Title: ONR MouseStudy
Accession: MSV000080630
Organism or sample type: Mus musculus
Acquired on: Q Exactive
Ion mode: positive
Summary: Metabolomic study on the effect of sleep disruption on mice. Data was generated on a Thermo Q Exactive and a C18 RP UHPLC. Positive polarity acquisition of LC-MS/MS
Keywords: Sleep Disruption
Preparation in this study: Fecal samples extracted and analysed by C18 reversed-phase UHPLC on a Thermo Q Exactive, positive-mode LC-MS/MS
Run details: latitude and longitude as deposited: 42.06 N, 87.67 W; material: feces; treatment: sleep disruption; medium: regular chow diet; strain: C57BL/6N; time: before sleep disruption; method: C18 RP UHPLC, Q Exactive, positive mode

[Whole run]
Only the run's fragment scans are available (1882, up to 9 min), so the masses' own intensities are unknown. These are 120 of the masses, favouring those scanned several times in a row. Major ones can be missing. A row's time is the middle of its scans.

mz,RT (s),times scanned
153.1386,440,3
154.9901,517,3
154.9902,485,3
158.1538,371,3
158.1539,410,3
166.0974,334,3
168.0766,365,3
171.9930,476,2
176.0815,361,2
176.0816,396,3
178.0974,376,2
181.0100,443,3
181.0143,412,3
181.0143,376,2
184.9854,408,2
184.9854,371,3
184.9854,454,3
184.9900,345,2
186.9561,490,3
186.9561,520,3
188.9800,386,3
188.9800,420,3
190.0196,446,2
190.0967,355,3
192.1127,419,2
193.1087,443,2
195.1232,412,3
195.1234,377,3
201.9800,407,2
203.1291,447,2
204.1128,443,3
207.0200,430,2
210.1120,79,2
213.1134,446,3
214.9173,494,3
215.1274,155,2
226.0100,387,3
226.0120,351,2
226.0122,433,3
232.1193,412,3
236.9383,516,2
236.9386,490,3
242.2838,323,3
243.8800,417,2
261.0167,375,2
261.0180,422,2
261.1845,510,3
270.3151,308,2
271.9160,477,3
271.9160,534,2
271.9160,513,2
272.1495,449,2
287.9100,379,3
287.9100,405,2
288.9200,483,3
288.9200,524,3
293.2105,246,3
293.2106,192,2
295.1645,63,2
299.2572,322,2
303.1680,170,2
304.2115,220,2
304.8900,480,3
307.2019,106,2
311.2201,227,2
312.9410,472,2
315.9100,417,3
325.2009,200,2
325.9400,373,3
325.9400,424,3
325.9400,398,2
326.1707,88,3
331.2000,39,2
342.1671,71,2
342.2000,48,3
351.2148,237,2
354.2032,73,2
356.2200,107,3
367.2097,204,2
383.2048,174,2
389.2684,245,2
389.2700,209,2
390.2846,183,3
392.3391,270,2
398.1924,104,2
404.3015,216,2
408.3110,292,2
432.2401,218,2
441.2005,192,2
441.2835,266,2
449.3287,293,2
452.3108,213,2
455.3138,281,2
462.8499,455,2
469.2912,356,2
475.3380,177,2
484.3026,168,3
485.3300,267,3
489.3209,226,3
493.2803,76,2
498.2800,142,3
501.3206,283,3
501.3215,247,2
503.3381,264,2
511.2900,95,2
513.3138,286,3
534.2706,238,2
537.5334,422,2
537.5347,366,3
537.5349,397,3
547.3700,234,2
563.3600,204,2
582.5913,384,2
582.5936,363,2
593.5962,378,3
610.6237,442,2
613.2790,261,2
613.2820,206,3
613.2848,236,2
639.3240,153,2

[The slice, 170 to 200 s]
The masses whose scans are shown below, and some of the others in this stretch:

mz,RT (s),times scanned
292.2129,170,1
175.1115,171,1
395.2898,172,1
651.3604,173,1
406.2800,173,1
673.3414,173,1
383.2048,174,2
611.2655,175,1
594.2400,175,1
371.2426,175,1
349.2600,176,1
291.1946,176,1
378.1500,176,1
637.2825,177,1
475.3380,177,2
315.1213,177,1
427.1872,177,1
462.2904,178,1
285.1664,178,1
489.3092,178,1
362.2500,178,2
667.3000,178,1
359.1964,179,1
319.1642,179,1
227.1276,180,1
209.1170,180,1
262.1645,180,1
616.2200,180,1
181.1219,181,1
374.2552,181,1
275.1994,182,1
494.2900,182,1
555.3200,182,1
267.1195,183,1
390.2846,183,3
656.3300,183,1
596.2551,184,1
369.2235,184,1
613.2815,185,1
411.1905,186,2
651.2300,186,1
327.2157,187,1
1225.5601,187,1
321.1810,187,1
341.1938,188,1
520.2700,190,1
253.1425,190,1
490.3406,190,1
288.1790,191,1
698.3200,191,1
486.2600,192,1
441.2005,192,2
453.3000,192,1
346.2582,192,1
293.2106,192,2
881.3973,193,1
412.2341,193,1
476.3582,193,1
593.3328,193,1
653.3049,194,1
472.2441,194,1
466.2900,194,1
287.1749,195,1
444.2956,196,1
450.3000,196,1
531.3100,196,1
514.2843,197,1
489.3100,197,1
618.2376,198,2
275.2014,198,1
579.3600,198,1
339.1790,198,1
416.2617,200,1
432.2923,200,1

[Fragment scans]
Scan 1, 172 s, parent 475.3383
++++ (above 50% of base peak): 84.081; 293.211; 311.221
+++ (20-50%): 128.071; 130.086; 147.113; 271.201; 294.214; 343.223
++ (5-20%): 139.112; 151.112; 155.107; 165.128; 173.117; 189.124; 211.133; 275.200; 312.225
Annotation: Best ion formula, uncertain: C24H47N2O7+. Estimated probability 0.59.
Peaks:
- 84.081 = C5H10N+
- 128.071 = C6H10NO2+
- 130.086 = C6H12NO2+
- 139.112 = C9H15O+
- 147.113 = C6H15N2O2+
- 151.112 = C10H15O+
- 155.107 = C9H15O2+
- 165.128 = C11H17O+
- 173.117 = C9H17O3+
- 189.124 = C8H17N2O3+
- 211.133 = C12H19O3+
- 271.201 = C14H27N2O3+
- 311.221 = C18H31O4+
- 343.223 = C17H31N2O5+

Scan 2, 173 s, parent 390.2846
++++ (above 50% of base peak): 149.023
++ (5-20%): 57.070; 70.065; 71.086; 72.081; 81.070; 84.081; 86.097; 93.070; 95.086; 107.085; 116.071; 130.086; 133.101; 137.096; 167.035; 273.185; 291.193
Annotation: Best ion formula, uncertain: C20H40NO6+. A better scan would help confirm this. Estimated probability 0.73.
Peaks:
- 57.070 = C4H9+
- 70.065 = C4H8N+
- 71.086 = C5H11+
- 72.081 = C4H10N+
- 81.070 = C6H9+
- 84.081 = C5H10N+
- 86.097 = C5H12N+
- 93.070 = C7H9+
- 95.086 = C7H11+
- 107.085 = C8H11+
- 116.071 = C5H10NO2+
- 130.086 = C6H12NO2+
- 133.101 = C10H13+
- 137.096 = C9H13O+
- 149.023 = C8H5O3+
- 167.035 = C8H7O4+
- 273.185 = C18H25O2+
- 291.193 = C18H27O3+

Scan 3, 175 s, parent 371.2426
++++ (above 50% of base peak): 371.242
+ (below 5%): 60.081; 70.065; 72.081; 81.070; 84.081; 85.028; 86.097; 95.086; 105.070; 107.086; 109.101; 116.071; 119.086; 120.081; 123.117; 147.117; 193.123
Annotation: Best ion formula, uncertain: C16H31N6O4+. This spectrum alone may not be enough to confirm it. Estimated probability 0.67.
Peaks:
- 60.081 = C3H10N+
- 70.065 = C4H8N+
- 72.081 = C4H10N+
- 81.070 = C6H9+
- 84.081 = C5H10N+
- 85.028 = C4H5O2+
- 86.097 = C5H12N+
- 95.086 = C7H11+
- 105.070 = C8H9+
- 107.086 = C8H11+
- 109.101 = C8H13+
- 116.071 = C5H10NO2+
- 119.086 = C9H11+
- 120.081 = C8H10N+
- 123.117 = C9H15+
- 147.117 = C11H15+
- 193.123 = C12H17O2+
- 371.242 = C16H31N6O4+ (precursor)

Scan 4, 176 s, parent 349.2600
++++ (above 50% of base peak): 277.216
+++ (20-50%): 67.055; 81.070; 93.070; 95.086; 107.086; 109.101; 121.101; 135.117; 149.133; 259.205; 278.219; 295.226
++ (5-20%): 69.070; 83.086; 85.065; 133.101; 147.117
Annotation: Small ions: 149.133 C11H17+, 147.117 C11H15+, 135.117 C10H15+, 133.101 C10H13+, 109.101 C8H13+, 107.086 C8H11+, 95.086 C7H11+, 93.070 C7H9+, 83.086 C6H11+, 81.070 C6H9+, 69.070 C5H9+, 67.055 C5H7+.

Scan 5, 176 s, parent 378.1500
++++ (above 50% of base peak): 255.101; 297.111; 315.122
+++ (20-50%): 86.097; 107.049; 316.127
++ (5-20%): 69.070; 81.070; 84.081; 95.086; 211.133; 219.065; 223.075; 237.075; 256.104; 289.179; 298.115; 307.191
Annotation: Small ions: 95.086 C7H11+, 86.097 C5H12N+, 84.081 C5H10N+, 81.070 C6H9+, 69.070 C5H9+.

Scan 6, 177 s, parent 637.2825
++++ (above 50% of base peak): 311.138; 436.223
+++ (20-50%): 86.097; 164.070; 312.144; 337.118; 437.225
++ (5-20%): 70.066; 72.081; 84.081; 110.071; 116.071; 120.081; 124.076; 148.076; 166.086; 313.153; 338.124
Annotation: C33H41N4O9+; most likely C33H40N4O9 as [M+H]+. No structure assigned. Estimated probability 0.77.
Peaks:
- 70.066 = C4H8N+
- 72.081 = C4H10N+
- 84.081 = C5H10N+
- 86.097 = C5H12N+
- 110.071 = C5H8N3+
- 116.071 = C5H10NO2+
- 120.081 = C8H10N+
- 124.076 = C7H10NO+
- 148.076 = C9H10NO+
- 164.070 = C9H10NO2+
- 166.086 = C9H12NO2+
- 311.138 = C18H19N2O3+
- 337.118 = C19H17N2O4+
- 338.124 = C16H20NO7+

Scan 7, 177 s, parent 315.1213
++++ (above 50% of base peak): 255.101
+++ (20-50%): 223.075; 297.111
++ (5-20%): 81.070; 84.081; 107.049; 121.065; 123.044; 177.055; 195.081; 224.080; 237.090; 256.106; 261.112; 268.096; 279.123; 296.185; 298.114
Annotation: Losses from the precursor: H2O to 297.111, C2H4O2 to 255.101. Small ions: 84.081 C5H10N+, 81.070 C6H9+.

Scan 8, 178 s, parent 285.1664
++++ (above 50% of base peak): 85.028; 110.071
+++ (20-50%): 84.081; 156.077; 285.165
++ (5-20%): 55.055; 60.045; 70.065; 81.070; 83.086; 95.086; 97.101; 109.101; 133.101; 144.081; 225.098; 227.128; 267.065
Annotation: Small ions: 144.081 C10H10N+, 133.101 C10H13+, 109.101 C8H13+, 97.101 C7H13+, 95.086 C7H11+, 85.028 C4H5O2+, 84.081 C5H10N+, 83.086 C6H11+, 81.070 C6H9+, 70.065 C4H8N+, 60.045 C2H6NO+, 55.055 C4H7+.

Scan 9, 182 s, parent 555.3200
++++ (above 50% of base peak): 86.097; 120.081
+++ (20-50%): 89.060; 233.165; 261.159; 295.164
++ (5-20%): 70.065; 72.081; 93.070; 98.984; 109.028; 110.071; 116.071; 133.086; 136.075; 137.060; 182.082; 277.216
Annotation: Best ion formula, uncertain: C30H43N4O6+. A better scan would help confirm this. Estimated probability 0.89.
Peaks:
- 70.065 = C4H8N+
- 72.081 = C4H10N+
- 86.097 = C5H12N+
- 93.070 = C7H9+
- 109.028 = C6H5O2+
- 110.071 = C5H8N3+
- 116.071 = C5H10NO2+
- 120.081 = C8H10N+
- 136.075 = C8H10NO+
- 137.060 = C8H9O2+
- 182.082 = C9H12NO3+
- 233.165 = C14H21N2O+
- 261.159 = C15H21N2O2+
- 277.216 = C18H29O2+
- 295.164 = C15H23N2O4+

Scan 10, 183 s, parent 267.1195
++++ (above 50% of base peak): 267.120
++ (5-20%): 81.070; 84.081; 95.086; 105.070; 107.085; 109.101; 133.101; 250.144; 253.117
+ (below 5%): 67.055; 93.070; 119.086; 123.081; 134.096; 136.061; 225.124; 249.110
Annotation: Losses from the precursor: H2O to 249.110. Small ions: 134.096 C9H12N+, 109.101 C8H13+, 107.085 C8H11+, 105.070 C8H9+, 95.086 C7H11+, 93.070 C7H9+, 84.081 C5H10N+, 81.070 C6H9+, 67.055 C5H7+.

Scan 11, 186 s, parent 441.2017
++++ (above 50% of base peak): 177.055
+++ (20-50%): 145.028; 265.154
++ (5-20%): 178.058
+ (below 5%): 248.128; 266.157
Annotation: Level 2: Diferuloyl putrescine | C24H28N2O6 | [M+H]+ | COc1cc(C=CC(=O)NCCCCNC(=O)C=Cc2ccc(O)c(OC)c2)ccc1O Regioisomers cannot be ruled out by MS2. Compound class: Phenols.
Peaks:
- 145.028 = C9H5O2+
- 177.055 = C10H9O3+ feruloyl acylium
- 248.128 = C14H18NO3+ (*CCCCNC(=O)C=Cc1ccc(O)c(OC)c1)
- 265.154 = C14H21N2O3+ (*NCCCCNC(=O)C=Cc1ccc(O)c(OC)c1)

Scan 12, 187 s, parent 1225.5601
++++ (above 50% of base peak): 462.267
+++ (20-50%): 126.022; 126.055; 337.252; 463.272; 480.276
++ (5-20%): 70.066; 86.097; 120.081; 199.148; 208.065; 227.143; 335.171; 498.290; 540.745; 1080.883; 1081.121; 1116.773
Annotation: Small ions: 120.081 C8H10N+, 86.097 C5H12N+, 70.066 C4H8N+.

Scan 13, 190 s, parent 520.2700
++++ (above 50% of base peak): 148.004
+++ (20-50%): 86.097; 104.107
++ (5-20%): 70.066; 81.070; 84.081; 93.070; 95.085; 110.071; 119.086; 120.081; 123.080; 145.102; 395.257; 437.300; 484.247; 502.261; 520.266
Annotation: Best ion formula, uncertain: C26H43NNaO6S+. Estimated probability 0.53.
Peaks:
- 70.066 = C4H8N+
- 81.070 = C6H9+
- 84.081 = C5H10N+
- 86.097 = C5H12N+
- 93.070 = C7H9+
- 95.085 = C7H11+
- 104.107 = C5H14NO+
- 119.086 = C9H11+
- 120.081 = C8H10N+
- 123.080 = C8H11O+
- 145.102 = C11H13+
- 502.261 = C26H41NNaO5S+
- 520.266 = C26H43NNaO6S+ (precursor)

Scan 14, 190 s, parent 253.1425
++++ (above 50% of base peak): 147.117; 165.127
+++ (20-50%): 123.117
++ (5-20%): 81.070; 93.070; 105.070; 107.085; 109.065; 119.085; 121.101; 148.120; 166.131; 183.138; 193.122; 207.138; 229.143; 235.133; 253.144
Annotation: Composition C14H21O4+; not identified further. Estimated probability 0.99.
Peaks:
- 81.070 = C6H9+
- 93.070 = C7H9+
- 105.070 = C8H9+
- 107.085 = C8H11+
- 109.065 = C7H9O+
- 119.085 = C9H11+
- 123.117 = C9H15+
- 147.117 = C11H15+
- 165.127 = C11H17O+
- 183.138 = C11H19O2+
- 193.122 = C12H17O2+
- 207.138 = C13H19O2+
- 235.133 = C14H19O3+
- 253.144 = C14H21O4+ (precursor)

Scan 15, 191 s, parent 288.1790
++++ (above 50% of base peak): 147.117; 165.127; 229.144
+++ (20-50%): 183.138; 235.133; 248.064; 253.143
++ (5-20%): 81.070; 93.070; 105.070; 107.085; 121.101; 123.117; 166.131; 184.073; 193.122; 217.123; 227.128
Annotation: C14H26NO5+; most likely C14H22O5 as [M+NH4]+. No structure assigned. Estimated probability 0.98.
Peaks:
- 81.070 = C6H9+
- 93.070 = C7H9+
- 105.070 = C8H9+
- 107.085 = C8H11+
- 123.117 = C9H15+
- 147.117 = C11H15+
- 165.127 = C11H17O+
- 183.138 = C11H19O2+
- 193.122 = C12H17O2+
- 217.123 = C14H17O2+
- 227.128 = C12H19O4+
- 229.144 = C12H21O4+
- 235.133 = C14H19O3+
- 253.143 = C14H21O4+

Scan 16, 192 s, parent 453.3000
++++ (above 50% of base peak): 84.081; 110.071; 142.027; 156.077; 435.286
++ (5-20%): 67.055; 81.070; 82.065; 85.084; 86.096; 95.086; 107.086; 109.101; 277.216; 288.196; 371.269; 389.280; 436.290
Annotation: Small ions: 109.101 C8H13+, 107.086 C8H11+, 95.086 C7H11+, 86.096 C5H12N+, 84.081 C5H10N+, 82.065 C5H8N+, 81.070 C6H9+, 67.055 C5H7+.

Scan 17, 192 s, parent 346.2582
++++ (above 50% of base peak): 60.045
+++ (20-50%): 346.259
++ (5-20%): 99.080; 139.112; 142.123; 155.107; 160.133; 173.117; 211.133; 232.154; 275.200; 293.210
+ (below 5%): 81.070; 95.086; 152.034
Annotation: Best ion formula, uncertain: C18H36NO5+. A better scan would help confirm this. Estimated probability 0.89.
Peaks:
- 81.070 = C6H9+
- 95.086 = C7H11+
- 99.080 = C6H11O+
- 139.112 = C9H15O+
- 155.107 = C9H15O2+
- 160.133 = C8H18NO2+
- 173.117 = C9H17O3+
- 232.154 = C11H22NO4+
- 275.200 = C18H27O2+
- 293.210 = C18H29O3+
- 346.259 = C18H36NO5+ (precursor)

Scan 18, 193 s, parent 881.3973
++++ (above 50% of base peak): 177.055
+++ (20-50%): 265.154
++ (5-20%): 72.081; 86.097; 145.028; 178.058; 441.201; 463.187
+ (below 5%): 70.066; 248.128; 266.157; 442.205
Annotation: Elutes with scan 11, and the two masses fit one molecule, C24H28N2O6, as [M+H]+ there and [2M+H]+ here. That would make the ion C48H57N4O12+.
Peaks:
- 70.066 = C4H8N+
- 72.081 = C4H10N+
- 86.097 = C5H12N+
- 145.028 = C9H5O2+
- 177.055 = C10H9O3+
- 248.128 = C14H18NO3+
- 265.154 = C14H21N2O3+

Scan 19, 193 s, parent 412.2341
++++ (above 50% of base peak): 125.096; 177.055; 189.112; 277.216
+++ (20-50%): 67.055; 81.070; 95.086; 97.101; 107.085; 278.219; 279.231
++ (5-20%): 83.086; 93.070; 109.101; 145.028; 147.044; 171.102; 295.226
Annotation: Best ion formula, uncertain: C18H38NO7S+. A better scan would help confirm this. Estimated probability 0.69.
Peaks:
- 67.055 = C5H7+
- 81.070 = C6H9+
- 83.086 = C6H11+
- 93.070 = C7H9+
- 95.086 = C7H11+
- 97.101 = C7H13+
- 107.085 = C8H11+
- 109.101 = C8H13+
- 125.096 = C8H13O+
- 145.028 = C9H5O2+
- 147.044 = C9H7O2+
- 171.102 = C9H15O3+
- 177.055 = C10H9O3+
- 189.112 = C9H17O4+

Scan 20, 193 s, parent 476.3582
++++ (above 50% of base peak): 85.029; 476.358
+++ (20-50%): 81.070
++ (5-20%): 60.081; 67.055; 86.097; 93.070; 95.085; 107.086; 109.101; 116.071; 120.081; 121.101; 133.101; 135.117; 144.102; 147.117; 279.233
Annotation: A weak lead: CAR 18:0;O3, C25H49NO7, [M+H]+. Estimated probability 0.52.
Peaks:
- 60.081 = C3H10N+
- 67.055 = C5H7+
- 81.070 = C6H9+
- 85.029 = C4H5O2+
- 86.097 = C5H12N+
- 93.070 = C7H9+
- 95.085 = C7H11+
- 107.086 = C8H11+
- 109.101 = C8H13+
- 116.071 = C5H10NO2+
- 120.081 = C8H10N+
- 133.101 = C10H13+
- 135.117 = C10H15+
- 144.102 = C7H14NO2+
- 147.117 = C11H15+
- 476.358 = C25H50NO7+ (precursor)

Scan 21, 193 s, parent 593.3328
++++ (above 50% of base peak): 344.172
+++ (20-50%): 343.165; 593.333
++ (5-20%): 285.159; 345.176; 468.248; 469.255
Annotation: C33H45N4O6+; most likely C33H44N4O6 as [M+H]+. No structure assigned. Estimated probability 0.74. Likely class: Tetrapyrroles and derivatives.
Possible structures for C33H44N4O6 [M+H]+ (probability):
- CCC1=C(C)C(Cc2[nH]c(C=C3N=C(CC4NC(=O)C(C)C4CC)C(C)=C3CCC(=O)O)c(CCC(=O)O)c2C)NC1=O (in silico) 16%
- none of these 84%
Peaks:
- 285.159 = C17H21N2O2+
- 343.165 = C19H23N2O4+
- 468.248 = C26H34N3O5+
- 469.255 = C28H37O6+
- 593.333 = C33H45N4O6+ (precursor)

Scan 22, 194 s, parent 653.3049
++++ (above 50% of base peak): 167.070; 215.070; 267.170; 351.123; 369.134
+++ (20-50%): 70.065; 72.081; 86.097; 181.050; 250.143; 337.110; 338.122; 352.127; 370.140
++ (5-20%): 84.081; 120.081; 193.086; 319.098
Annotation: Small ions: 120.081 C8H10N+, 86.097 C5H12N+, 84.081 C5H10N+, 72.081 C4H10N+, 70.065 C4H8N+.

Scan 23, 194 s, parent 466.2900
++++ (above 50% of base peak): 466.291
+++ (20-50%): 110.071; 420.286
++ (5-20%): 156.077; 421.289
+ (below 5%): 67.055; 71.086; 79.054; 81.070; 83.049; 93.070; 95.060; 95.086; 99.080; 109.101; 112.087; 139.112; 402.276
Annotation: Best ion formula, uncertain: C24H40N3O6+. Estimated probability 0.64.
Peaks:
- 67.055 = C5H7+
- 71.086 = C5H11+
- 79.054 = C6H7+
- 81.070 = C6H9+
- 83.049 = C5H7O+
- 93.070 = C7H9+
- 95.060 = C5H7N2+
- 95.086 = C7H11+
- 99.080 = C6H11O+
- 109.101 = C8H13+
- 110.071 = C5H8N3+
- 112.087 = C5H10N3+
- 139.112 = C9H15O+
- 156.077 = C6H10N3O2+
- 402.276 = C23H36N3O3+
- 420.286 = C23H38N3O4+
- 466.291 = C24H40N3O6+ (precursor)

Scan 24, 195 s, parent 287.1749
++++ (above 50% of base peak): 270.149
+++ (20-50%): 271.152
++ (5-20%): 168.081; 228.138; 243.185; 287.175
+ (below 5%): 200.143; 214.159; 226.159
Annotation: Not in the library, but it fragments like Tryptophan butyl ester (CCCCOC(=O)C(N)Cc1c[nH]c2ccccc12) offset by +26.0157 = +C2H2. Ion C17H23N2O2+, neutral C17H22N2O2. The formula is firmer than the structure.
Peaks:
- 228.138 = C15H18NO+
- 270.149 = C17H20NO2+
- 287.175 = C17H23N2O2+ (precursor)

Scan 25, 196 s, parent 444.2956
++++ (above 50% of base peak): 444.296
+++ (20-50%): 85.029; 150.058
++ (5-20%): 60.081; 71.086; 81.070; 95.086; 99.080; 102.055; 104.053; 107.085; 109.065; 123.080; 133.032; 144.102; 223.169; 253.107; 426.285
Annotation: C23H42NO7+; most likely C23H41NO7 as [M+H]+. No structure assigned. A better scan would help confirm this. Estimated probability 0.72.
Peaks:
- 60.081 = C3H10N+
- 71.086 = C5H11+
- 81.070 = C6H9+
- 85.029 = C4H5O2+
- 95.086 = C7H11+
- 99.080 = C6H11O+
- 102.055 = C4H8NO2+
- 107.085 = C8H11+
- 109.065 = C7H9O+
- 123.080 = C8H11O+
- 144.102 = C7H14NO2+
- 223.169 = C14H23O2+
- 426.285 = C23H40NO6+
- 444.296 = C23H42NO7+ (precursor)

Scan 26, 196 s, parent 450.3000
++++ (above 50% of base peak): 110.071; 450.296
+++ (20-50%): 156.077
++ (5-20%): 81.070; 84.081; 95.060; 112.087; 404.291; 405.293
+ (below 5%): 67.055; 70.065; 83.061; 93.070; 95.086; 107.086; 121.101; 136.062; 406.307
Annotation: Best ion formula, uncertain: C24H40N3O5+. Estimated probability 0.88. Likely class: Carboxylic acids and derivatives. A better scan would help confirm this.
Peaks:
- 67.055 = C5H7+
- 70.065 = C4H8N+
- 81.070 = C6H9+
- 83.061 = C4H7N2+
- 84.081 = C5H10N+
- 93.070 = C7H9+
- 95.060 = C5H7N2+
- 95.086 = C7H11+
- 107.086 = C8H11+
- 110.071 = C5H8N3+
- 112.087 = C5H10N3+
- 136.062 = C4H10NO4+
- 156.077 = C6H10N3O2+
- 404.291 = C23H38N3O3+
- 406.307 = C23H40N3O3+
- 450.296 = C24H40N3O5+ (precursor)

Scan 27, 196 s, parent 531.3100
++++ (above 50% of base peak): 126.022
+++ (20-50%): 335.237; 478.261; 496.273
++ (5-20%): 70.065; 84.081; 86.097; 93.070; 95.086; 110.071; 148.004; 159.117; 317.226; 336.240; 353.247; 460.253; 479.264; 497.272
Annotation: Best ion formula, uncertain: C26H47N2O7S+. Estimated probability 0.67. Likely class: Steroids and steroid derivatives.
Possible structures for C26H43NO7S [M+NH4]+ (probability):
- CC(CCC(=O)NCCS(=O)(=O)O)C1CCC2C3C(=O)C(O)C4CC(O)CCC4(C)C3CCC12C (in silico) 14%
- none of these 86%
Peaks:
- 70.065 = C4H8N+
- 84.081 = C5H10N+
- 86.097 = C5H12N+
- 93.070 = C7H9+
- 95.086 = C7H11+
- 126.022 = C2H8NO3S+
- 159.117 = C12H15+
- 460.253 = C26H38NO4S+
- 478.261 = C26H40NO5S+
- 496.273 = C26H42NO6S+
- 497.272 = C25H41N2O6S+

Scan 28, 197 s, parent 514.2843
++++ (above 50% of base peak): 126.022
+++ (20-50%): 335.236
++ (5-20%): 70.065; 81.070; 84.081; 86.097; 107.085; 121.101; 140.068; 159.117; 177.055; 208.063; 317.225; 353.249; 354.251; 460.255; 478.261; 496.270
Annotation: C26H44NO7S+; most likely C26H43NO7S as [M+H]+. No structure assigned. Estimated probability 0.91. Likely class: Steroids and steroid derivatives.
Possible structures for C26H43NO7S [M+H]+ (probability):
- CC(CCC(=O)NCCS(=O)(=O)O)C1CCC2C3C(=O)C(O)C4CC(O)CCC4(C)C3CCC12C (in silico) 6%
- 7-oxo-taurodeoxycholate, CC(CCC(=O)NCCS(=O)(=O)O)C1CCC2C3C(=O)CC4CC(O)CCC4(C)C3CC(O)C12C 6%
- none of these 88%
Peaks:
- 70.065 = C4H8N+
- 81.070 = C6H9+
- 84.081 = C5H10N+
- 86.097 = C5H12N+
- 107.085 = C8H11+
- 126.022 = C2H8NO3S+
- 159.117 = C12H15+
- 177.055 = C10H9O3+
- 208.063 = C7H14NO4S+
- 317.225 = C24H29+
- 335.236 = C24H31O+
- 460.255 = C26H38NO4S+
- 478.261 = C26H40NO5S+
- 496.270 = C26H42NO6S+

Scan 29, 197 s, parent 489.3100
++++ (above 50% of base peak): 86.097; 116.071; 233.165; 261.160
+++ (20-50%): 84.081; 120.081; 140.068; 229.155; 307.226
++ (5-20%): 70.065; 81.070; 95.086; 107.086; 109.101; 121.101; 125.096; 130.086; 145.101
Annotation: C26H41N4O5+; most likely C26H40N4O5 as [M+H]+. No structure assigned. A better scan would help confirm this. Estimated probability 0.78.
Peaks:
- 70.065 = C4H8N+
- 81.070 = C6H9+
- 84.081 = C5H10N+
- 86.097 = C5H12N+
- 95.086 = C7H11+
- 107.086 = C8H11+
- 109.101 = C8H13+
- 116.071 = C5H10NO2+
- 120.081 = C8H10N+
- 125.096 = C8H13O+
- 130.086 = C6H12NO2+
- 145.101 = C11H13+
- 229.155 = C11H21N2O3+
- 233.165 = C14H21N2O+
- 261.160 = C15H21N2O2+
- 307.226 = C19H31O3+

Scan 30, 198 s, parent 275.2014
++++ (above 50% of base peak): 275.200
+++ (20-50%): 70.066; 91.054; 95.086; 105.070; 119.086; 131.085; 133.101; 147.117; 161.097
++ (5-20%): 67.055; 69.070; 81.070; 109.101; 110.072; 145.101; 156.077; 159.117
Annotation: Small ions: 159.117 C12H15+, 147.117 C11H15+, 145.101 C11H13+, 133.101 C10H13+, 131.085 C10H11+, 119.086 C9H11+, 109.101 C8H13+, 105.070 C8H9+, 95.086 C7H11+, 91.054 C7H7+, 81.070 C6H9+, 70.066 C4H8N+, 69.070 C5H9+, 67.055 C5H7+.

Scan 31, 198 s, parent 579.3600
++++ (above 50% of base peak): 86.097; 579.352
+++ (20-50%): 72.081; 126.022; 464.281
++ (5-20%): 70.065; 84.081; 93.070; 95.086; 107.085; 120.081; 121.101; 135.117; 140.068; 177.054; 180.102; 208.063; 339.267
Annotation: Small ions: 135.117 C10H15+, 120.081 C8H10N+, 107.085 C8H11+, 95.086 C7H11+, 93.070 C7H9+, 86.097 C5H12N+, 84.081 C5H10N+, 72.081 C4H10N+, 70.065 C4H8N+.

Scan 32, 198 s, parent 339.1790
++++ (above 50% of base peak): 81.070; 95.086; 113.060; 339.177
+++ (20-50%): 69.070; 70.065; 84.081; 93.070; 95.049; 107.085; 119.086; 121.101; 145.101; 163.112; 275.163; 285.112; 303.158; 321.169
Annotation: Losses from the precursor: H2O to 321.169, 2 H2O to 303.158, CH2O2 + H2O to 275.163. Small ions: 145.101 C11H13+, 119.086 C9H11+, 107.085 C8H11+, 95.086 C7H11+, 93.070 C7H9+, 84.081 C5H10N+, 81.070 C6H9+, 70.065 C4H8N+, 69.070 C5H9+.

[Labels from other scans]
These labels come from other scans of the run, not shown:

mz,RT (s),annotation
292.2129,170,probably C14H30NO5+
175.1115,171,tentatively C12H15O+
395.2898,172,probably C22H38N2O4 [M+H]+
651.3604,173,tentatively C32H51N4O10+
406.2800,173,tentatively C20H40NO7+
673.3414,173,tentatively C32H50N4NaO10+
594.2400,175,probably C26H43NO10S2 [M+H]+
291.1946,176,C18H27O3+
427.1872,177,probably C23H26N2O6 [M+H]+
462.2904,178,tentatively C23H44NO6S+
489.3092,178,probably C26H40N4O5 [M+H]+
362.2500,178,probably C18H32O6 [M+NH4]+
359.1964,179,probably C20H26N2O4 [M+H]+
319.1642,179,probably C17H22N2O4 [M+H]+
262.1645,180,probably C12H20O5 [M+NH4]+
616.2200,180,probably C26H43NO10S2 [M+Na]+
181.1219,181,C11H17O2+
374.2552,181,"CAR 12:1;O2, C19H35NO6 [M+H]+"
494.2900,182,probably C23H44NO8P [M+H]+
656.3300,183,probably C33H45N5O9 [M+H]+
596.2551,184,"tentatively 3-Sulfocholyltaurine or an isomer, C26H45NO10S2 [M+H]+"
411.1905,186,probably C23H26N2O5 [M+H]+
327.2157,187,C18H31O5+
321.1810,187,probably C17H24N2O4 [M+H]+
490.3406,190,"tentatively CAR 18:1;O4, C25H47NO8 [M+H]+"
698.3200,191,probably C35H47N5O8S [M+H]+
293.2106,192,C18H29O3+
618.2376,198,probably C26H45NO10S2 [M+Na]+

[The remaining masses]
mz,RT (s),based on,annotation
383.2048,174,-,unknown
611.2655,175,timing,probably [M+NH4]+ of the molecule that gives 594.2400 (C26H43NO10S2)
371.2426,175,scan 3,tentatively C16H31N6O4+
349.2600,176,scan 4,unknown
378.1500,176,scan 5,unknown
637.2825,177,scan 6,probably C33H40N4O9 [M+H]+
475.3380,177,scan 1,tentatively C24H47N2O7+
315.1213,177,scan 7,unknown
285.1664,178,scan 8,unknown
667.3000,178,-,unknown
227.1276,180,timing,probably [M+H-H2O]+ of the molecule that gives 262.1645 (C12H20O5)
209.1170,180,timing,probably [M+H-2H2O]+ of the molecule that gives 262.1645 (C12H20O5)
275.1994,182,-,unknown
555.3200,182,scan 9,tentatively C30H43N4O6+
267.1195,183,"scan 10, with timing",probably [M+Na]+ of the molecule that gives 262.1645 (C12H20O5)
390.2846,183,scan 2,tentatively C20H40NO6+
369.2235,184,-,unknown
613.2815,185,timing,probably [M+NH4]+ of the molecule that gives 596.2551 (tentatively 3-Sulfocholyltaurine or an isomer)
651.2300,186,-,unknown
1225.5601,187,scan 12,unknown
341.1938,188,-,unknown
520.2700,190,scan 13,tentatively C26H43NNaO6S+
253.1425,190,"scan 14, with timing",probably [M+H-H2O]+ of the molecule that gives 288.1790 (C14H22O5)
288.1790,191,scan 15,probably C14H22O5 [M+NH4]+
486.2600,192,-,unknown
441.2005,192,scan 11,"putatively Diferuloyl putrescine, C24H28N2O6 [M+H]+"
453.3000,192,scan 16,unknown
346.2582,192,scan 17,tentatively C18H36NO5+
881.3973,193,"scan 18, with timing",probably [2M+H]+ of the molecule that gives 441.2005 (putatively Diferuloyl putrescine)
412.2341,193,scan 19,tentatively C18H38NO7S+
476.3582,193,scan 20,"tentatively CAR 18:0;O3, C25H49NO7 [M+H]+"
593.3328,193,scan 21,probably C33H44N4O6 [M+H]+
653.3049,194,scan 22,unknown
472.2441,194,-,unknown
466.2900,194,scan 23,tentatively C24H40N3O6+
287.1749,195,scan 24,C17H23N2O2+
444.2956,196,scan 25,probably C23H41NO7 [M+H]+
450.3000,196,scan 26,tentatively C24H40N3O5+
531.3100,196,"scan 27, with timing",probably [M+NH4]+ of the molecule that gives 514.2843 (C26H43NO7S)
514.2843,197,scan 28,probably C26H43NO7S [M+H]+
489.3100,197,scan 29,probably C26H40N4O5 [M+H]+
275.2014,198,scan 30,unknown
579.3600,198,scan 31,unknown
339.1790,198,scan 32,unknown
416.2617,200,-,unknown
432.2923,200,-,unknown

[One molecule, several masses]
- At 175 s, 2 masses probably come from one molecule, C26H43NO10S2: 594.2400 [M+H]+ and 611.2655 [M+NH4]+.
- At 180 s, 4 masses probably come from one molecule, C12H20O5: 262.1645 [M+NH4]+, 267.1195 [M+Na]+, 227.1276 [M+H-H2O]+ and 209.1170 [M+H-2H2O]+.
- At 184 s, 2 masses probably come from one molecule, tentatively 3-Sulfocholyltaurine or an isomer (C26H45NO10S2): 596.2551 [M+H]+ and 613.2815 [M+NH4]+.
- At 191 s, 2 masses probably come from one molecule, C14H22O5: 288.1790 [M+NH4]+ and 253.1425 [M+H-H2O]+.
- At 192 s, 2 masses probably come from one molecule, putatively Diferuloyl putrescine (C24H28N2O6): 441.2005 [M+H]+ and 881.3973 [2M+H]+.
- At 197 s, 2 masses probably come from one molecule, C26H43NO7S: 514.2843 [M+H]+ and 531.3100 [M+NH4]+.